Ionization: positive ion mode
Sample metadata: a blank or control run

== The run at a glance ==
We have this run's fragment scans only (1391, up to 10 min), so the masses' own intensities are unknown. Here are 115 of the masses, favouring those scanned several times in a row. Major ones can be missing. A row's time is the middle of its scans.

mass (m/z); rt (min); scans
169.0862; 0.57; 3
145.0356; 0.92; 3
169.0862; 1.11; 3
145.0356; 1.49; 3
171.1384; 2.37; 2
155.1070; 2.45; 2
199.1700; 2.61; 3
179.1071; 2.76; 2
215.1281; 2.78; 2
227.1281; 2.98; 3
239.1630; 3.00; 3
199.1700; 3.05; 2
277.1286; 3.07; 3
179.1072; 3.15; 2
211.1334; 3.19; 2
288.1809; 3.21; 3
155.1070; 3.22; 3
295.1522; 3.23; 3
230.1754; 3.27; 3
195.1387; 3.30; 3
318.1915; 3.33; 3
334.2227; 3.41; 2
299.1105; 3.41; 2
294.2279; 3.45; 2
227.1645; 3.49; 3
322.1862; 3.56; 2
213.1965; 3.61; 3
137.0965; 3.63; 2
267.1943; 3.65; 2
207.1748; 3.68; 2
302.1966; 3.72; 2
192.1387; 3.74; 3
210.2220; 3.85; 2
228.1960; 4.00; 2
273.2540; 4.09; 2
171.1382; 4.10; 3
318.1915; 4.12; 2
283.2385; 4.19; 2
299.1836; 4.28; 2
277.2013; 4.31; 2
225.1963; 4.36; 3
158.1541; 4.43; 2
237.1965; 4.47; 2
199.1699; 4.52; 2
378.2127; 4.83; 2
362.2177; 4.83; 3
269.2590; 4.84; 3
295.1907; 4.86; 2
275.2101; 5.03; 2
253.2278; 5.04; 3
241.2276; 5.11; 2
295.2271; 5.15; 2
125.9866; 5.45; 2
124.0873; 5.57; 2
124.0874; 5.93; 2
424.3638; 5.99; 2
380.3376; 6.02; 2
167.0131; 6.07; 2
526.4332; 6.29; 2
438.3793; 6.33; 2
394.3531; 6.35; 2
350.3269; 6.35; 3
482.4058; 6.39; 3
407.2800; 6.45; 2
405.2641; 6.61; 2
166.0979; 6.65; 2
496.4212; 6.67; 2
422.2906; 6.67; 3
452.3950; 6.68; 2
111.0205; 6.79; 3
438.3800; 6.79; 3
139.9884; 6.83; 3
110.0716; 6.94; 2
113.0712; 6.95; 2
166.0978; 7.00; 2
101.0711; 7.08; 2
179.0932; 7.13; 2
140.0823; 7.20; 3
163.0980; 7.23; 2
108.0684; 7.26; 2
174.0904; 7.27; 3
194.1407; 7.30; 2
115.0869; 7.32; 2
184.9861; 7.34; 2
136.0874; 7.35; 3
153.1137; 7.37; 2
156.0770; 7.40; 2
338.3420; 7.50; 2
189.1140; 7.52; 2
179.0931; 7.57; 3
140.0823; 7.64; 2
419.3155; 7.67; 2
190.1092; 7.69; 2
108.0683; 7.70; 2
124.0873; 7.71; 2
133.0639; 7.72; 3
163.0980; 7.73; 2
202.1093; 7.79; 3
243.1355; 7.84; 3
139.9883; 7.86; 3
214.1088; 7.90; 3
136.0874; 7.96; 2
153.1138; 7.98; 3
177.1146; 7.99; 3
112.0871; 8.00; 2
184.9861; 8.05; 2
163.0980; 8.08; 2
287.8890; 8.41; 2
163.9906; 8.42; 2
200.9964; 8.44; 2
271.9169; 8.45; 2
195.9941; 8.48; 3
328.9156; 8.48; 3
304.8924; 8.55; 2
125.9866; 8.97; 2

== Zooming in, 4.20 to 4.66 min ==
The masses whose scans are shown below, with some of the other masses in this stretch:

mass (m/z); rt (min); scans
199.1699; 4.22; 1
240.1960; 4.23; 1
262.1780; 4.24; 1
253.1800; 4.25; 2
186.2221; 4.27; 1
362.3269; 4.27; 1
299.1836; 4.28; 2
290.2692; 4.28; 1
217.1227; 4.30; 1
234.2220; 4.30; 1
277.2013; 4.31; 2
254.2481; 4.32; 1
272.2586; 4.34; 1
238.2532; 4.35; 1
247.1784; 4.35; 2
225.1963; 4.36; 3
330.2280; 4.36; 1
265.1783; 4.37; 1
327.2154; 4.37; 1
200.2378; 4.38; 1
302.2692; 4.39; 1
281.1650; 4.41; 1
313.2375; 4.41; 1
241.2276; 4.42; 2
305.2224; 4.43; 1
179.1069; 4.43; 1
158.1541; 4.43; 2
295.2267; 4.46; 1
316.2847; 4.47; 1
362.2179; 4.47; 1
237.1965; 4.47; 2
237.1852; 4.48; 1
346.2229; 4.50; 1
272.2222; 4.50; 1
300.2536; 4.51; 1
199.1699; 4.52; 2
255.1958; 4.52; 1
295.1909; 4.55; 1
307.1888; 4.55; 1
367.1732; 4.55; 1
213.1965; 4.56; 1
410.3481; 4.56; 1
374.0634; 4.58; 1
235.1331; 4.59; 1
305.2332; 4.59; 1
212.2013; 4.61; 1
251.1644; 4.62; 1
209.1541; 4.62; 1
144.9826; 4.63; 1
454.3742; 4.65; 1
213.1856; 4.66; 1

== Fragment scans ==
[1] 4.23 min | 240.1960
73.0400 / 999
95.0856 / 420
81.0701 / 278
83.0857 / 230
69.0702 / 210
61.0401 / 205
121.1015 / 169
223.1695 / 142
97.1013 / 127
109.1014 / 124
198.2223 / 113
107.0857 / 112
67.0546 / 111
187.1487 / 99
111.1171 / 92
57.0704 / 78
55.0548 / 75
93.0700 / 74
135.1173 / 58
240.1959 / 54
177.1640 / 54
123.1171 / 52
Composition C14H26NO2+; not identified further. (p = 0.99).
Peak assignments: 240.1959 = C14H26NO2+ precursor | 223.1695 = C14H23O2+ (loss of NH3) | 187.1487 = C14H19+ (loss of 2 H2O + NH3) | 177.1640 = C13H21+ (loss of CH5NO2) | 135.1173 = C10H15+ | 123.1171 = C9H15+ | 121.1015 = C9H13+ | 111.1171 = C8H15+ | 109.1014 = C8H13+ | 107.0857 = C8H11+ | 97.1013 = C7H13+ | 95.0856 = C7H11+ | 93.0700 = C7H9+ | 83.0857 = C6H11+ | 81.0701 = C6H9+ | 69.0702 = C5H9+ | 67.0546 = C5H7+ | 57.0704 = C4H9+ | 55.0548 = C4H7+

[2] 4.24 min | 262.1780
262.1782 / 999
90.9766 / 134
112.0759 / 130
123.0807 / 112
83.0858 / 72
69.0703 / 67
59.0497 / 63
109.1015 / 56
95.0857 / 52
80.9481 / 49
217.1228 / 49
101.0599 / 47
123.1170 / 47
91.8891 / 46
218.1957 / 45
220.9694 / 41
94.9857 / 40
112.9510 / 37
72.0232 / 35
Composition C14H25NNaO2+; not identified further. This ion alone may not settle the call. (p = 0.97).
Peak assignments: 262.1782 = C14H25NNaO2+ precursor | 123.1170 = C9H15+ | 123.0807 = C8H11O+ | 112.0759 = C6H10NO+ | 109.1015 = C8H13+ | 101.0599 = C5H9O2+ | 95.0857 = C7H11+ | 83.0858 = C6H11+ | 69.0703 = C5H9+ | 59.0497 = C3H7O+

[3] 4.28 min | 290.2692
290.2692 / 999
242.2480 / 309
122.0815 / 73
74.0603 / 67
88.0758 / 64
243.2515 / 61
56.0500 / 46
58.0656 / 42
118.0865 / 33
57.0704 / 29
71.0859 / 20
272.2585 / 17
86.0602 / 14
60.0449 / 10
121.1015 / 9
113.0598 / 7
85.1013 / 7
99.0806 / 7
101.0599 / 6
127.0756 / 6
Composition C16H36NO3+; not identified further. (p = 0.99). Class: Organonitrogen compounds.
Peak assignments: 290.2692 = C16H36NO3+ precursor | 272.2585 = C16H34NO2+ (loss of H2O) | 242.2480 = C15H32NO+ (loss of CH4O2) | 122.0815 = C4H12NO3+ | 118.0865 = C5H12NO2+ | 88.0758 = C4H10NO+ | 86.0602 = C4H8NO+ | 74.0603 = C3H8NO+ | 71.0859 = C5H11+ | 58.0656 = C3H8N+ | 57.0704 = C4H9+ | 56.0500 = C3H6N+

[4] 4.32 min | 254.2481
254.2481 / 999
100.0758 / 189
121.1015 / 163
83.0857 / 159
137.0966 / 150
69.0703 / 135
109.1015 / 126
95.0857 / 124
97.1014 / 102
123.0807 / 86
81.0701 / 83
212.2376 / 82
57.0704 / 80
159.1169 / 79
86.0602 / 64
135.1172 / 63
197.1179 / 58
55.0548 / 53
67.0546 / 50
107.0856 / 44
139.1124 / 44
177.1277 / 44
Composition C16H32NO+; not identified further. (p = 0.99).
Peak assignments: 254.2481 = C16H32NO+ precursor | 212.2376 = C14H30N+ (loss of C2H2O) | 139.1124 = C9H15O+ | 137.0966 = C9H13O+ | 135.1172 = C10H15+ | 123.0807 = C8H11O+ | 121.1015 = C9H13+ | 109.1015 = C8H13+ | 107.0856 = C8H11+ | 100.0758 = C5H10NO+ | 97.1014 = C7H13+ | 95.0857 = C7H11+ | 86.0602 = C4H8NO+ | 83.0857 = C6H11+ | 81.0701 = C6H9+ | 69.0703 = C5H9+ | 67.0546 = C5H7+ | 57.0704 = C4H9+ | 55.0548 = C4H7+

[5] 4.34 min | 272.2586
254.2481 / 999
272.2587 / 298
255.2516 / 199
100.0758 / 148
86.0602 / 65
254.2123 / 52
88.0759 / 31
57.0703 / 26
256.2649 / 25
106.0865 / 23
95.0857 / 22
C16H34NO2+; most likely C16H33NO2 as [M+H]+. No structure assigned. (p = 0.80).
Peak assignments: 272.2587 = C16H34NO2+ precursor | 254.2481 = C16H32NO+ (loss of H2O) | 100.0758 = C5H10NO+ | 86.0602 = C4H8NO+
Possible structures for C16H33NO2 [M+H]+ (probability): CCCCCCCCCCCCN1CCOC(O)C1 (in silico), p=0.11 | none of these, p=0.89

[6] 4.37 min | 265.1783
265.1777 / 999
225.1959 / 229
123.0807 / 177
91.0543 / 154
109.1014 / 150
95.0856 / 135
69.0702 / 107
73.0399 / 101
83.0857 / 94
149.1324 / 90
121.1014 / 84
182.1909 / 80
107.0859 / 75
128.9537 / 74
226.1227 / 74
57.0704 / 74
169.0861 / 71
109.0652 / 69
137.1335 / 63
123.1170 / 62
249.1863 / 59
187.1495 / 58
Fragments with one fitting formula: 149.1324 C11H17+, 123.1170 C9H15+, 123.0807 C8H11O+, 121.1014 C9H13+, 109.1014 C8H13+, 109.0652 C7H9O+, 107.0859 C8H11+, 95.0856 C7H11+, 91.0543 C7H7+, 83.0857 C6H11+, 73.0399 C2H5N2O+, 69.0702 C5H9+, 57.0704 C4H9+.

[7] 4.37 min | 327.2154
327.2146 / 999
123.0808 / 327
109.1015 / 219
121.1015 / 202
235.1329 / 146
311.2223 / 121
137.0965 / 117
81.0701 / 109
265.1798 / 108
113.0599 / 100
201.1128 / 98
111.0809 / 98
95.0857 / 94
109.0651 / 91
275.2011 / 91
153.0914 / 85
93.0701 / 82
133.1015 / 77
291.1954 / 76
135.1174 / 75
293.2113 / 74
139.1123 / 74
Losses from the precursor: 2 H2O to 291.1954. Fragments with one fitting formula: 153.0914 C9H13O2+, 139.1123 C9H15O+, 137.0965 C9H13O+, 135.1174 C10H15+, 133.1015 C10H13+, 123.0808 C8H11O+, 121.1015 C9H13+, 113.0599 C6H9O2+, 111.0809 C7H11O+, 109.1015 C8H13+, 109.0651 C7H9O+, 95.0857 C7H11+, 93.0701 C7H9+, 81.0701 C6H9+.

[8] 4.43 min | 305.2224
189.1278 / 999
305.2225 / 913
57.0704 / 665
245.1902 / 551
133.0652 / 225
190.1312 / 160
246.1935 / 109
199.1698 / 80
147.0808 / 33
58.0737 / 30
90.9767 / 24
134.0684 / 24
C18H29N2O2+; most likely C18H28N2O2 as [M+H]+. No structure assigned. (p = 0.77).
Peak assignments: 305.2225 = C18H29N2O2+ precursor | 245.1902 = C17H25O+ (loss of CH4N2O) | 199.1698 = C12H23O2+ | 189.1278 = C13H17O+ | 133.0652 = C9H9O+ | 57.0704 = C4H9+

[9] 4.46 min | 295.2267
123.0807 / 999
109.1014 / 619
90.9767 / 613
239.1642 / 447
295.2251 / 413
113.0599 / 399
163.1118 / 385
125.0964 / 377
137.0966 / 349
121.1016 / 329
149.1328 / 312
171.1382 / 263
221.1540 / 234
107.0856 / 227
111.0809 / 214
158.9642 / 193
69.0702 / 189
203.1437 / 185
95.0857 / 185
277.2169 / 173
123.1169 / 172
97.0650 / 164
Composition C18H31O3+; not identified further. (p = 1.00).
Peak assignments: 295.2251 = C18H31O3+ precursor | 277.2169 = C18H29O2+ (loss of H2O) | 239.1642 = C14H23O3+ (loss of C4H8) | 221.1540 = C14H21O2+ (loss of C4H10O) | 171.1382 = C10H19O2+ | 163.1118 = C11H15O+ | 149.1328 = C11H17+ | 137.0966 = C9H13O+ | 125.0964 = C8H13O+ | 123.1169 = C9H15+ | 123.0807 = C8H11O+ | 121.1016 = C9H13+ | 113.0599 = C6H9O2+ | 111.0809 = C7H11O+ | 109.1014 = C8H13+ | 107.0856 = C8H11+ | 97.0650 = C6H9O+ | 95.0857 = C7H11+ | 69.0702 = C5H9+

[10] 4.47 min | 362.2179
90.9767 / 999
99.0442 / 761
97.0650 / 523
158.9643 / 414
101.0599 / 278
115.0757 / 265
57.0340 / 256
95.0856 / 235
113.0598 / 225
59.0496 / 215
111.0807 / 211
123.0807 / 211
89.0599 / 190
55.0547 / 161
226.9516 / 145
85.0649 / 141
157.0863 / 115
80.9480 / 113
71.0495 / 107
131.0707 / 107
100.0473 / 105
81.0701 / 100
C17H32NO7+; most likely C17H28O7 as [M+NH4]+. No structure assigned. (p = 0.74).
Peak assignments: 157.0863 = C8H13O3+ | 131.0707 = C6H11O3+ | 123.0807 = C8H11O+ | 115.0757 = C6H11O2+ | 113.0598 = C6H9O2+ | 111.0807 = C7H11O+ | 101.0599 = C5H9O2+ | 99.0442 = C5H7O2+ | 97.0650 = C6H9O+ | 95.0856 = C7H11+ | 89.0599 = C4H9O2+ | 85.0649 = C5H9O+ | 81.0701 = C6H9+ | 71.0495 = C4H7O+ | 59.0496 = C3H7O+ | 57.0340 = C3H5O+ | 55.0547 = C4H7+

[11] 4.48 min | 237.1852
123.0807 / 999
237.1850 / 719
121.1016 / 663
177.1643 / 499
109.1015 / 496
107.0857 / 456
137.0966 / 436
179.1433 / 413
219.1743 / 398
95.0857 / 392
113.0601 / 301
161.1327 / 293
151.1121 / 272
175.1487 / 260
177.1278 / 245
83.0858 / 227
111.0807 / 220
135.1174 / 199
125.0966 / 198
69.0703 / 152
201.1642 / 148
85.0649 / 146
Precursor ion composition C15H25O2+; no structure assigned.
Peak assignments: 237.1850 = C15H25O2+ precursor | 219.1743 = C15H23O+ (loss of H2O) | 201.1642 = C15H21+ (loss of 2 H2O) | 179.1433 = C12H19O+ (loss of C3H6O) | 177.1643 = C13H21+ (loss of C2H4O2) | 177.1278 = C12H17O+ (loss of C3H8O) | 175.1487 = C13H19+ (loss of C2H6O2) | 161.1327 = C12H17+ (loss of C3H8O2) | 151.1121 = C10H15O+ (loss of C5H10O) | 137.0966 = C9H13O+ | 135.1174 = C10H15+ | 125.0966 = C8H13O+ | 123.0807 = C8H11O+ | 121.1016 = C9H13+ | 113.0601 = C6H9O2+ | 111.0807 = C7H11O+ | 109.1015 = C8H13+ | 107.0857 = C8H11+ | 95.0857 = C7H11+ | 85.0649 = C5H9O+ | 83.0858 = C6H11+ | 69.0703 = C5H9+

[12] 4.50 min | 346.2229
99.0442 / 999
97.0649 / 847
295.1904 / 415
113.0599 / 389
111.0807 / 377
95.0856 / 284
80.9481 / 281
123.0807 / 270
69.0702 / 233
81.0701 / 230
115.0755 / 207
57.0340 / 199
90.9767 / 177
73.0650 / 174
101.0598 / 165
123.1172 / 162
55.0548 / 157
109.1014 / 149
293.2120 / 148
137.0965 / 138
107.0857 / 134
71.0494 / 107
C17H32NO6+; most likely C17H28O6 as [M+NH4]+. No structure assigned. (p = 0.95).
Peak assignments: 137.0965 = C9H13O+ | 123.1172 = C9H15+ | 123.0807 = C8H11O+ | 115.0755 = C6H11O2+ | 113.0599 = C6H9O2+ | 111.0807 = C7H11O+ | 109.1014 = C8H13+ | 107.0857 = C8H11+ | 101.0598 = C5H9O2+ | 99.0442 = C5H7O2+ | 97.0649 = C6H9O+ | 95.0856 = C7H11+ | 81.0701 = C6H9+ | 73.0650 = C4H9O+ | 71.0494 = C4H7O+ | 69.0702 = C5H9+ | 57.0340 = C3H5O+ | 55.0548 = C4H7+

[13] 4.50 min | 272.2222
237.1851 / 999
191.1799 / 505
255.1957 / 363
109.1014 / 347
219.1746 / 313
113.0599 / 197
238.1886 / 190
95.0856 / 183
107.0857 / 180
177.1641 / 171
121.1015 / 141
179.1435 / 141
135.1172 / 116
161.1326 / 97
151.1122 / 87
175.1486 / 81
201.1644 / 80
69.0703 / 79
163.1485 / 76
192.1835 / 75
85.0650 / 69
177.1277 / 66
C15H30NO3+; most likely C15H26O3 as [M+NH4]+. No structure assigned. (p = 0.99).
Peak assignments: 255.1957 = C15H27O3+ (loss of NH3) | 237.1851 = C15H25O2+ (loss of H2O + NH3) | 219.1746 = C15H23O+ (loss of 2 H2O + NH3) | 201.1644 = C15H21+ | 191.1799 = C14H23+ | 179.1435 = C12H19O+ | 177.1641 = C13H21+ | 177.1277 = C12H17O+ | 175.1486 = C13H19+ | 163.1485 = C12H19+ | 161.1326 = C12H17+ | 135.1172 = C10H15+ | 121.1015 = C9H13+ | 113.0599 = C6H9O2+ | 109.1014 = C8H13+ | 107.0857 = C8H11+ | 95.0856 = C7H11+ | 85.0650 = C5H9O+ | 69.0703 = C5H9+

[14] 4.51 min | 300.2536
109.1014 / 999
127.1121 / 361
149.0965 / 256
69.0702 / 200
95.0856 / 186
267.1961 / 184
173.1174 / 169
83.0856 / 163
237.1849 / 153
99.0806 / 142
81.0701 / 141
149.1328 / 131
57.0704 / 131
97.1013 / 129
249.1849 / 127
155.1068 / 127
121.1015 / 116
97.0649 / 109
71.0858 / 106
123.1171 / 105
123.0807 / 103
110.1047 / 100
C17H34NO3+; most likely C17H30O3 as [M+NH4]+. No structure assigned. (p = 0.87).
Peak assignments: 237.1849 = C15H25O2+ | 173.1174 = C9H17O3+ | 155.1068 = C9H15O2+ | 149.1328 = C11H17+ | 149.0965 = C10H13O+ | 127.1121 = C8H15O+ | 123.1171 = C9H15+ | 123.0807 = C8H11O+ | 121.1015 = C9H13+ | 109.1014 = C8H13+ | 99.0806 = C6H11O+ | 97.1013 = C7H13+ | 97.0649 = C6H9O+ | 95.0856 = C7H11+ | 83.0856 = C6H11+ | 81.0701 = C6H9+ | 71.0858 = C5H11+ | 69.0702 = C5H9+ | 57.0704 = C4H9+

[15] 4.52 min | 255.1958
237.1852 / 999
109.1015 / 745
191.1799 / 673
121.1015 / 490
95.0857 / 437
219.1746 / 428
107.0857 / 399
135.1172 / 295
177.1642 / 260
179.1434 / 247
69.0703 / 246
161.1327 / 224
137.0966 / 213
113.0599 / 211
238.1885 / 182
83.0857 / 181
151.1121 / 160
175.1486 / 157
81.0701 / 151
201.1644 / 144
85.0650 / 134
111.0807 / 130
Comes out with scan 13, and together they fit one molecule, C15H26O3, as [M+NH4]+ there and [M+H]+ here. The ion is then C15H27O3+.
Peak assignments: 237.1852 = C15H25O2+ (loss of H2O) | 219.1746 = C15H23O+ (loss of 2 H2O) | 201.1644 = C15H21+ (loss of 3 H2O) | 191.1799 = C14H23+ (loss of CH2O2 + H2O) | 179.1434 = C12H19O+ (loss of C3H8O2) | 177.1642 = C13H21+ (loss of C2H6O3) | 175.1486 = C13H19+ | 161.1327 = C12H17+ | 151.1121 = C10H15O+ | 137.0966 = C9H13O+ | 135.1172 = C10H15+ | 121.1015 = C9H13+ | 113.0599 = C6H9O2+ | 111.0807 = C7H11O+ | 109.1015 = C8H13+ | 107.0857 = C8H11+ | 95.0857 = C7H11+ | 85.0650 = C5H9O+ | 83.0857 = C6H11+ | 81.0701 = C6H9+ | 69.0703 = C5H9+

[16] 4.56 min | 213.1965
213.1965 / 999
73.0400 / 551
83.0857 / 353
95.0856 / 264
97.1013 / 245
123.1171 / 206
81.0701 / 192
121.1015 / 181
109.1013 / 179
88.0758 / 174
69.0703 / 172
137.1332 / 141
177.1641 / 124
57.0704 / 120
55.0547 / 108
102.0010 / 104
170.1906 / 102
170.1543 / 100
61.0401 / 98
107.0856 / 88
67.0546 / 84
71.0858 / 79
C12H25N2O+; most likely C12H24N2O as [M+H]+. No structure assigned. (p = 0.83).
Peak assignments: 213.1965 = C12H25N2O+ precursor | 170.1906 = C11H24N+ (loss of HNCO) | 170.1543 = C10H20NO+ (loss of C2H5N) | 137.1332 = C10H17+ (loss of C2H8N2O) | 123.1171 = C9H15+ (loss of C3H10N2O) | 121.1015 = C9H13+ | 109.1013 = C8H13+ | 107.0856 = C8H11+ | 97.1013 = C7H13+ | 95.0856 = C7H11+ | 88.0758 = C4H10NO+ | 83.0857 = C6H11+ | 81.0701 = C6H9+ | 73.0400 = C2H5N2O+ | 71.0858 = C5H11+ | 69.0703 = C5H9+ | 67.0546 = C5H7+ | 57.0704 = C4H9+ | 55.0547 = C4H7+

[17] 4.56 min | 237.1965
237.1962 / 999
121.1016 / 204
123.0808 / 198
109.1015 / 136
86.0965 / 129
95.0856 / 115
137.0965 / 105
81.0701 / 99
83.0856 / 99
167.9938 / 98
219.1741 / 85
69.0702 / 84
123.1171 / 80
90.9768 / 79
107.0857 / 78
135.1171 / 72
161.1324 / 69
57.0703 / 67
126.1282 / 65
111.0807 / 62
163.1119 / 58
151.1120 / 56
C14H25N2O+; most likely C14H24N2O as [M+H]+. No structure assigned. (p = 0.73).
Peak assignments: 237.1962 = C14H25N2O+ precursor | 163.1119 = C11H15O+ (loss of C3H10N2) | 161.1324 = C12H17+ (loss of C2H8N2O) | 151.1120 = C10H15O+ (loss of C4H10N2) | 137.0965 = C9H13O+ | 135.1171 = C10H15+ | 126.1282 = C8H16N+ | 123.1171 = C9H15+ | 123.0808 = C8H11O+ | 121.1016 = C9H13+ | 111.0807 = C7H11O+ | 109.1015 = C8H13+ | 107.0857 = C8H11+ | 95.0856 = C7H11+ | 86.0965 = C5H12N+ | 83.0856 = C6H11+ | 81.0701 = C6H9+ | 69.0702 = C5H9+ | 57.0703 = C4H9+

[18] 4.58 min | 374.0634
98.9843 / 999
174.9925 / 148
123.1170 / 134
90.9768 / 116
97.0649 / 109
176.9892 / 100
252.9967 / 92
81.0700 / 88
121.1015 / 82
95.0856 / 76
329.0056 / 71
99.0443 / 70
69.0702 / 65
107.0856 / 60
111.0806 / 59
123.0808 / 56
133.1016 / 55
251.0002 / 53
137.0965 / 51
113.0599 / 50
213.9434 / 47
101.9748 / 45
Tentative formulas, best first: C14H17NO9P+ 0.59. The first would be C14H16NO9P as [M+H]+. If C14H17NO9P+: assigned product ions: 329.0056 C12H10O9P+, 137.0965 C9H13O+, 133.1016 C10H13+, 123.0808 C8H11O+, 121.1015 C9H13+, 113.0599 C6H9O2+, 111.0806 C7H11O+, 107.0856 C8H11+, 99.0443 C5H7O2+, 98.9843 H4O4P+, 97.0649 C6H9O+, 95.0856 C7H11+, 81.0700 C6H9+, 69.0702 C5H9+.

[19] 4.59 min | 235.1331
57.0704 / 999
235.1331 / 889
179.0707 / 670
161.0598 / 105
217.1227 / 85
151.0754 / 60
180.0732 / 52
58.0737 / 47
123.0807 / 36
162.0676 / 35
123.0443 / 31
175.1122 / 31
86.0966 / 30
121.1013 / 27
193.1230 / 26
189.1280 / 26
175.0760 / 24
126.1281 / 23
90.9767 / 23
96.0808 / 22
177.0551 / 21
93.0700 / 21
Composition C14H19O3+; not identified further. (p = 1.00).
Peak assignments: 235.1331 = C14H19O3+ precursor | 217.1227 = C14H17O2+ (loss of H2O) | 179.0707 = C10H11O3+ (loss of C4H8) | 161.0598 = C10H9O2+ (loss of C4H10O) | 151.0754 = C9H11O2+ (loss of C5H8O) | 57.0704 = C4H9+

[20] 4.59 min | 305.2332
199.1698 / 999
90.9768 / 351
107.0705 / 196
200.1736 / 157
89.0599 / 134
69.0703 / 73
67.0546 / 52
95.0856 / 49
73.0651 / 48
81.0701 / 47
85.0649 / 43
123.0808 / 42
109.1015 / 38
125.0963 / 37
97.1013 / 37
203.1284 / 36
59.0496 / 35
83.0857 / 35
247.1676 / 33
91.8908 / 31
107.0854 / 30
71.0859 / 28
C16H33O5+; most likely C16H32O5 as [M+H]+. No structure assigned. (p = 0.97).
Peak assignments: 199.1698 = C12H23O2+ | 123.0808 = C8H11O+ | 107.0705 = C4H11O3+ | 95.0856 = C7H11+ | 89.0599 = C4H9O2+ | 85.0649 = C5H9O+ | 81.0701 = C6H9+ | 73.0651 = C4H9O+ | 69.0703 = C5H9+ | 67.0546 = C5H7+
Possible structures for C16H32O5 [M+H]+ (probability): 2-[2-(2-hydroxyethoxy)ethoxy]ethyl decanoate, CCCCCCCCCC(=O)OCCOCCOCCO, p=0.45 | none of these, p=0.55

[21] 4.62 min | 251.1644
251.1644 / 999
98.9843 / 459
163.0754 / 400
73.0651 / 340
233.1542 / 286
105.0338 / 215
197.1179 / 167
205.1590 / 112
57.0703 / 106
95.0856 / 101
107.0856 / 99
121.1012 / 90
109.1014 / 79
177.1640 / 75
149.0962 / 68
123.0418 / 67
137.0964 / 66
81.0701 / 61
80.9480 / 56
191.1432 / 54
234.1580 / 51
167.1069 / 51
C15H23O3+; most likely C15H22O3 as [M+H]+. No structure assigned. (p = 0.84).
Peak assignments: 251.1644 = C15H23O3+ precursor | 233.1542 = C15H21O2+ (loss of H2O) | 205.1590 = C14H21O+ (loss of CH2O2) | 197.1179 = C11H17O3+ (loss of C4H6) | 191.1432 = C13H19O+ (loss of C2H4O2) | 177.1640 = C13H21+ (loss of C2H2O3) | 167.1069 = C10H15O2+ (loss of C5H8O) | 163.0754 = C10H11O2+ (loss of C5H12O) | 149.0962 = C10H13O+ | 137.0964 = C9H13O+ | 121.1012 = C9H13+ | 109.1014 = C8H13+ | 107.0856 = C8H11+ | 105.0338 = C7H5O+ | 95.0856 = C7H11+ | 81.0701 = C6H9+ | 73.0651 = C4H9O+ | 57.0703 = C4H9+

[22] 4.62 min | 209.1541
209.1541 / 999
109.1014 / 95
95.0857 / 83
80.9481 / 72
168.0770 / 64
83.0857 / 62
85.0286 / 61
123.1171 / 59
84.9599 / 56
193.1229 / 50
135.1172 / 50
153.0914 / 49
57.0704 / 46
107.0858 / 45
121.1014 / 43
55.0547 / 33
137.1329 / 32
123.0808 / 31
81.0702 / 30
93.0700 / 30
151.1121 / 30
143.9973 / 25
Composition C13H21O2+; not identified further. (p = 0.99).
Peak assignments: 209.1541 = C13H21O2+ precursor | 193.1229 = C12H17O2+ (loss of CH4) | 153.0914 = C9H13O2+ (loss of C4H8) | 151.1121 = C10H15O+ (loss of C3H6O) | 137.1329 = C10H17+ (loss of C3H4O2) | 135.1172 = C10H15+ (loss of C3H6O2) | 123.1171 = C9H15+ (loss of C4H6O2) | 123.0808 = C8H11O+ (loss of C5H10O) | 121.1014 = C9H13+ (loss of C4H8O2) | 109.1014 = C8H13+ | 107.0858 = C8H11+ | 95.0857 = C7H11+ | 93.0700 = C7H9+ | 85.0286 = C4H5O2+ | 83.0857 = C6H11+ | 81.0702 = C6H9+ | 57.0704 = C4H9+ | 55.0547 = C4H7+

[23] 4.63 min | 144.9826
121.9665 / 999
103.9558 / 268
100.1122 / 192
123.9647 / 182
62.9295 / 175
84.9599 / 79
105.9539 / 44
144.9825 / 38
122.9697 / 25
Likely inorganic or metal-containing ion. (p = 0.80)

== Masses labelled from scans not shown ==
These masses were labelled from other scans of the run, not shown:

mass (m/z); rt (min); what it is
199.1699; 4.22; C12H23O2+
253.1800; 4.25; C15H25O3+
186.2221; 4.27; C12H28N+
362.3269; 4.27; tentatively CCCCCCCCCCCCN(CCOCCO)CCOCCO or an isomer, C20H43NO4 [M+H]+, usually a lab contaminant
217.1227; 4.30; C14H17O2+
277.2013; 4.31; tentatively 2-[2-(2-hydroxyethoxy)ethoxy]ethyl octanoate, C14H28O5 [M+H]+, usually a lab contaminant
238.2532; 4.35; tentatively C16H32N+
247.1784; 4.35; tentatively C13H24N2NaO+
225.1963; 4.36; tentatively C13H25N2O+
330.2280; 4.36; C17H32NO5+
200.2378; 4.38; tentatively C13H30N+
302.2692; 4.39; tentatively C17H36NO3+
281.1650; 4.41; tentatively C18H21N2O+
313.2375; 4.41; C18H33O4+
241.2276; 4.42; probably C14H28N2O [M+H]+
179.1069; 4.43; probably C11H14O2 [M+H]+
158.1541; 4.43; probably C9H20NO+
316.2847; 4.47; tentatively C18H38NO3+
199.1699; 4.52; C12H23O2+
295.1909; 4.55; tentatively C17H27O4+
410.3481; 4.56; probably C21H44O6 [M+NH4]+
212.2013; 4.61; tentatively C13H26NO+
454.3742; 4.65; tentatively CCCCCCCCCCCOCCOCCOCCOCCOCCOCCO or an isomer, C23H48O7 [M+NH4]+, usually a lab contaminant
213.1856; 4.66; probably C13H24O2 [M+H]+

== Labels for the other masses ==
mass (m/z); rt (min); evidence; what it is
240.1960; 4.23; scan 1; C14H26NO2+
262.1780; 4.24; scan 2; probably C14H25NNaO2+
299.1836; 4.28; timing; probably [M+Na]+ of the molecule that gives 277.2013 (tentatively 2-[2-(2-hydroxyethoxy)ethoxy]ethyl octanoate), usually a lab contaminant
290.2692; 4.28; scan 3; C16H36NO3+
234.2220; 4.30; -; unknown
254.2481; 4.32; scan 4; C16H32NO+
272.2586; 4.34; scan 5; probably C16H33NO2 [M+H]+
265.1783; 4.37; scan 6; unknown
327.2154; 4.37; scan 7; unknown
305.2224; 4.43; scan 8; probably C18H28N2O2 [M+H]+
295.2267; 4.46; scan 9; C18H31O3+
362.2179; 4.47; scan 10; probably C17H28O7 [M+NH4]+
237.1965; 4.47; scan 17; probably C14H24N2O [M+H]+
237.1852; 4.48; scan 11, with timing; probably [M+H-H2O]+ of the molecule that gives 272.2222 (C15H26O3)
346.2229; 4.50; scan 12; probably C17H28O6 [M+NH4]+
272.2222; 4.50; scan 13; probably C15H26O3 [M+NH4]+
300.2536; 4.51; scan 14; probably C17H30O3 [M+NH4]+
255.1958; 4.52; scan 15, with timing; probably [M+H]+ of the molecule that gives 272.2222 (C15H26O3)
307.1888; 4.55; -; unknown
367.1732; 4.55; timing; probably [M+Na]+ of the molecule that gives 362.2179 (C17H28O7)
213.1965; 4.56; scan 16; probably C12H24N2O [M+H]+
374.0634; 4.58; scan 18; unknown
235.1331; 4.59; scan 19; C14H19O3+
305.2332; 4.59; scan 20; probably C16H32O5 [M+H]+
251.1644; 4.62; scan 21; probably C15H22O3 [M+H]+
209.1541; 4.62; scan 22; C13H21O2+
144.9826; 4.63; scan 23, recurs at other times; probably an inorganic or metal-containing ion (perhaps background, or a peak's tail)

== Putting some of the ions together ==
- At 4.31 min, 2 masses probably come from one molecule, tentatively 2-[2-(2-hydroxyethoxy)ethoxy]ethyl octanoate (C14H28O5), usually a lab contaminant: 277.2013 [M+H]+ and 299.1836 [M+Na]+.
- At 4.47 min, 2 masses probably come from one molecule, C17H28O7: 362.2179 [M+NH4]+ and 367.1732 [M+Na]+.
- At 4.50 min, 3 masses probably come from one molecule, C15H26O3: 272.2222 [M+NH4]+, 255.1958 [M+H]+ and 237.1852 [M+H-H2O]+.